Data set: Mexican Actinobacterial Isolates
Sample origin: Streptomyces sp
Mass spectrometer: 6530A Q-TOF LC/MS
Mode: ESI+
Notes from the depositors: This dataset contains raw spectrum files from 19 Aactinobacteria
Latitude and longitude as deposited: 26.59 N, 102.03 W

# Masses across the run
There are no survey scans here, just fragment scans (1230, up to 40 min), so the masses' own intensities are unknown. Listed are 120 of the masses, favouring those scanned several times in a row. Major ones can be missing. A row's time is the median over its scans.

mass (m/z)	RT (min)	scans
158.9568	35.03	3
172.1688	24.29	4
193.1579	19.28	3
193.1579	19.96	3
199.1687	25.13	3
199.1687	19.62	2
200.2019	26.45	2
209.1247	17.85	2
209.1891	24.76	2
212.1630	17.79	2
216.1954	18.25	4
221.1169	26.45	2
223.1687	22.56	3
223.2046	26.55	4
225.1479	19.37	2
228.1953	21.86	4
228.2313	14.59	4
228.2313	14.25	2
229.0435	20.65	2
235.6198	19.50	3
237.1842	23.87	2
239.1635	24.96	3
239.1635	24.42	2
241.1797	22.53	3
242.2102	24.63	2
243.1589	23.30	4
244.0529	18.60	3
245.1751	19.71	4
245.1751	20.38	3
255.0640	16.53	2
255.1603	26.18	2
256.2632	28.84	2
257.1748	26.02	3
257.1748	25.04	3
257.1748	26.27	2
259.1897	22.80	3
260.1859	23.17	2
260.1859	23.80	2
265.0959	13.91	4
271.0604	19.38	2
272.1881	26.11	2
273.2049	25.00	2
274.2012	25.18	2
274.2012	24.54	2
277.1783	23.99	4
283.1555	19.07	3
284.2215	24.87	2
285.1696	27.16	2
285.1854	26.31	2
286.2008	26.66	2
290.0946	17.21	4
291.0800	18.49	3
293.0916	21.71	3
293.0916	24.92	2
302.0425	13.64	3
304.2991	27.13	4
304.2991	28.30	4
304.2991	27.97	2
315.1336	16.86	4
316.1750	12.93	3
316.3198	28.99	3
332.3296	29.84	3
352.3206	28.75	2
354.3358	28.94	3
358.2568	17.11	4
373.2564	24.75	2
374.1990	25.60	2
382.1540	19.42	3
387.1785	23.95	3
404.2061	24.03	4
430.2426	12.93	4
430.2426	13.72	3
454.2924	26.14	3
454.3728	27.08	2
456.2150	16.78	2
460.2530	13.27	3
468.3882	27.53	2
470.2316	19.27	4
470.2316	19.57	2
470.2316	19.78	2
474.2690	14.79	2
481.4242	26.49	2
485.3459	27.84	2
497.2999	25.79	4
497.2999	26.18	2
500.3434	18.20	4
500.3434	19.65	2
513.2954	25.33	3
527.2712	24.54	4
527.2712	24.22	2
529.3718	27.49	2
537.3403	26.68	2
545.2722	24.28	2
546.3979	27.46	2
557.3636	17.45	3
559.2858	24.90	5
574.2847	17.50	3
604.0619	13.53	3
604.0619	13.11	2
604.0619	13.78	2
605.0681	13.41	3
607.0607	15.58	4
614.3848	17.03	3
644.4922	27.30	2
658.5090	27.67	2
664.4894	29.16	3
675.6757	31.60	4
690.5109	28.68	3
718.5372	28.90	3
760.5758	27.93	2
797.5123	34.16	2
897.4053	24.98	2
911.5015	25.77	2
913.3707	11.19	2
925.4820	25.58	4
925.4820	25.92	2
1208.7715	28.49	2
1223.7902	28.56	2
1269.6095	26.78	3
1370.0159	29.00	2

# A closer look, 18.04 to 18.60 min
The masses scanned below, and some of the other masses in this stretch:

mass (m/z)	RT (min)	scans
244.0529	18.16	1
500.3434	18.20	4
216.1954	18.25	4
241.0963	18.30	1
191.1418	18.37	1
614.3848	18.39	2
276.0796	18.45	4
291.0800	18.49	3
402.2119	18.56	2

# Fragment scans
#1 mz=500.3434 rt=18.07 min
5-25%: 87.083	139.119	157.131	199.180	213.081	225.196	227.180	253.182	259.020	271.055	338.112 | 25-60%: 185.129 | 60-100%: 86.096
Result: C24H46N5O6+; most likely C24H45N5O6 as [M+H]+. No structure assigned. Class: Polypeptides.
Peaks: 227.180 = C17H23+; 225.196 = C13H25N2O+; 213.081 = C4H13N4O6+; 199.180 = C11H23N2O+; 185.129 = C9H17N2O2+; 86.096 = C5H12N+

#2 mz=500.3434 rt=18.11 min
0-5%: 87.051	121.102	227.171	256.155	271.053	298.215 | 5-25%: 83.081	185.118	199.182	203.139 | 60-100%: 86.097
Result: C24H46N5O6+; most likely C24H45N5O6 as [M+H]+. No structure assigned. This scan alone may not settle the call.
Peaks: 298.215 = C15H28N3O3+; 203.139 = C9H19N2O3+; 199.182 = C11H23N2O+; 185.118 = C10H17O3+; 121.102 = C9H13+; 86.097 = C5H12N+

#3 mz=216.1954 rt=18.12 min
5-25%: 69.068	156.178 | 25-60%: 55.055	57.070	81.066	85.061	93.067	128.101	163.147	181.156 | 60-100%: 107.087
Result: The ion is C12H26NO2+.
Peaks: 163.147 = C12H19+ (2 H2O + NH3 lost); 107.087 = C8H11+; 69.068 = C5H9+; 57.070 = C4H9+; 55.055 = C4H7+

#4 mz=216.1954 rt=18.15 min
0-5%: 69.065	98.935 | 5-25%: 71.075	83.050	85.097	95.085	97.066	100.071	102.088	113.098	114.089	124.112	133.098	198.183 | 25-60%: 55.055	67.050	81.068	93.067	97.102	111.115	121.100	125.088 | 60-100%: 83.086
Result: The ion is C12H26NO2+.
Peaks: 198.183 = C12H24NO+ (H2O lost); 121.100 = C9H13+; 113.098 = C7H13O+; 111.115 = C8H15+; 97.102 = C7H13+; 97.066 = C6H9O+; 95.085 = C7H11+; 83.086 = C6H11+; 83.050 = C5H7O+; 55.055 = C4H7+

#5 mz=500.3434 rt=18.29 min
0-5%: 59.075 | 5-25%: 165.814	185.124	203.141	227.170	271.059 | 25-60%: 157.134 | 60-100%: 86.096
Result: The ion is C24H46N5O6+. Class: Polypeptides.
Peaks: 157.134 = C8H17N2O+; 86.096 = C5H12N+

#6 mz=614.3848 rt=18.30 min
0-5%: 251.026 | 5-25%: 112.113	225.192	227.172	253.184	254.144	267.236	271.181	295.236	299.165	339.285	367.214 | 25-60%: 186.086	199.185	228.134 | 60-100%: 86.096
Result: Low-mass fragments fit 112.113 C7H14N+, 86.096 C5H12N+. Possible markers: 86.096 (leucine or isoleucine immonium).

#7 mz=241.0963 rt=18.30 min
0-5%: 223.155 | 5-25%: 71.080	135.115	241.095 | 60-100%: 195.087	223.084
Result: [M+H]+ of C14H12N2O2; a weak lead is O=C(O)CCc1nccc2c1[nH]c1ccccc12 or something close to it. This scan alone may not settle the call.
Peaks: 241.095 = precursor; 223.084 = C14H11N2O+ (H2O lost)
Chance of each structure for C14H12N2O2 [M+H]+: 42% O=C(O)CCc1nccc2c1[nH]c1ccccc12; 7% 1-[3-(hydroxymethyl)-9H-pyrido[3,4-b]indol-1-yl]ethanone, CC(=O)c1nc(CO)cc2c1[nH]c1ccccc12; 3% 3-(5H-pyrido[4,3-b]indol-6-yl)propanoic acid, O=C(O)CCc1cccc2c1[nH]c1ccncc12; 48% something else

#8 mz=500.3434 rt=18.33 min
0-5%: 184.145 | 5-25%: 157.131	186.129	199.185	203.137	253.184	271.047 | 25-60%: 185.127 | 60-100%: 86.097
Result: C24H46N5O6+; most likely C24H45N5O6 as [M+H]+. No structure assigned. Class: Polypeptides.
Peaks: 253.184 = C9H25N4O4+; 185.127 = C9H17N2O2+; 184.145 = C9H18N3O+; 86.097 = C5H12N+

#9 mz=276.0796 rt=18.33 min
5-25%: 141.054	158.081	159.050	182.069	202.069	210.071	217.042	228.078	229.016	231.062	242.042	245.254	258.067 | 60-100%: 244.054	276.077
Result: Level 3: C13H13N3O2S | [M+H]+ | Collismycin A or isomer | COc1cc(-c2ccccn2)nc(C=NO)c1SC. (Organoheterocyclic compounds > Pyridines and derivatives).
Peaks: 276.077 = precursor; 258.067 = C13H12N3OS+ (H2O lost); 244.054 = C12H10N3OS+ (CH4O lost); 217.042 = C11H9N2OS+ (C2H5NO lost); 182.069 = C11H8N3+ (C2H6O2S lost)

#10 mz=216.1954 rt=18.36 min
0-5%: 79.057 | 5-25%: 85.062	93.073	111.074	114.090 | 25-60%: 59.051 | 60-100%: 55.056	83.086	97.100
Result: C12H26NO2+; most likely C12H25NO2 as [M+H]+. No structure assigned.
Peaks: 114.090 = C6H12NO+; 97.100 = C7H13+; 83.086 = C6H11+; 59.051 = C3H7O+

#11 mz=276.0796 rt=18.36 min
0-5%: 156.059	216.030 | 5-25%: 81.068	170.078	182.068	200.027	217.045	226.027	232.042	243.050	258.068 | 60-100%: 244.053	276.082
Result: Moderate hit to Collismycin A, COc1cc(-c2ccccn2)nc(C=NO)c1SC; C13H13N3O2S as [M+H]+. The formula is firmer than the structure. Compound class: Organoheterocyclic compounds > Pyridines and derivatives.
Peaks: 276.082 = precursor; 258.068 = C13H12N3OS+ (H2O lost); 244.053 = C12H10N3OS+ (CH4O lost); 217.045 = C11H9N2OS+ (C2H5NO lost)

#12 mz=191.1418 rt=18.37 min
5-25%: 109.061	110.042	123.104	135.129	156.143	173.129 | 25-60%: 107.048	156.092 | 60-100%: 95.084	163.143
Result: Best ion formula, uncertain: C13H19O+. This ion alone may not settle the call.

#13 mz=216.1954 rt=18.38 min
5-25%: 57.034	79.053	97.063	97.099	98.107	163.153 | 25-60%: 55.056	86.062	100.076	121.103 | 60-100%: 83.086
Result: The ion is C12H26NO2+.
Peaks: 100.076 = C5H10NO+; 97.099 = C7H13+; 97.063 = C6H9O+; 83.086 = C6H11+; 79.053 = C6H7+; 57.034 = C3H5O+

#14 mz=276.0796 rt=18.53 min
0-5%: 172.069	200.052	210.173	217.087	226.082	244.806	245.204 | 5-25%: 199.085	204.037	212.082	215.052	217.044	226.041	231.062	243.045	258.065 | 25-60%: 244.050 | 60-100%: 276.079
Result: Likely Collismycin A, COc1cc(-c2ccccn2)nc(C=NO)c1SC (C13H13N3O2S, [M+H]+).

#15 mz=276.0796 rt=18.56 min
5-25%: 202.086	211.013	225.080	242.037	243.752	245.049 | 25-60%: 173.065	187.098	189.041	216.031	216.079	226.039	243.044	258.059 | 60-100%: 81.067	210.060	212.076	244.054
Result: Tentative formulas, best first: C14H15NO3P+ 0.53. If right, neutral C14H14NO3P, [M+H]+. Mass differences fit CH4O to 244.054.

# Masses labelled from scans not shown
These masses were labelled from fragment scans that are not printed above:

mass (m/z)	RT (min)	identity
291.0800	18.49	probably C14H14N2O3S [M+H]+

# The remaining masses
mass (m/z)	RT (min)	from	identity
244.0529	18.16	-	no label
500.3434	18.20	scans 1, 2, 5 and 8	probably C24H45N5O6 [M+H]+
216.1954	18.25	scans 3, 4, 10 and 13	probably C12H25NO2 [M+H]+
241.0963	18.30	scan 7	tentatively O=C(O)CCc1nccc2c1[nH]c1ccccc12 or an isomer, C14H12N2O2 [M+H]+
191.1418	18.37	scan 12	tentatively C13H19O+
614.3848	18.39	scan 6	no label
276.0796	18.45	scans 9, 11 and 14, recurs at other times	likely Collismycin A, C13H13N3O2S [M+H]+ (perhaps background, or a peak's tail)
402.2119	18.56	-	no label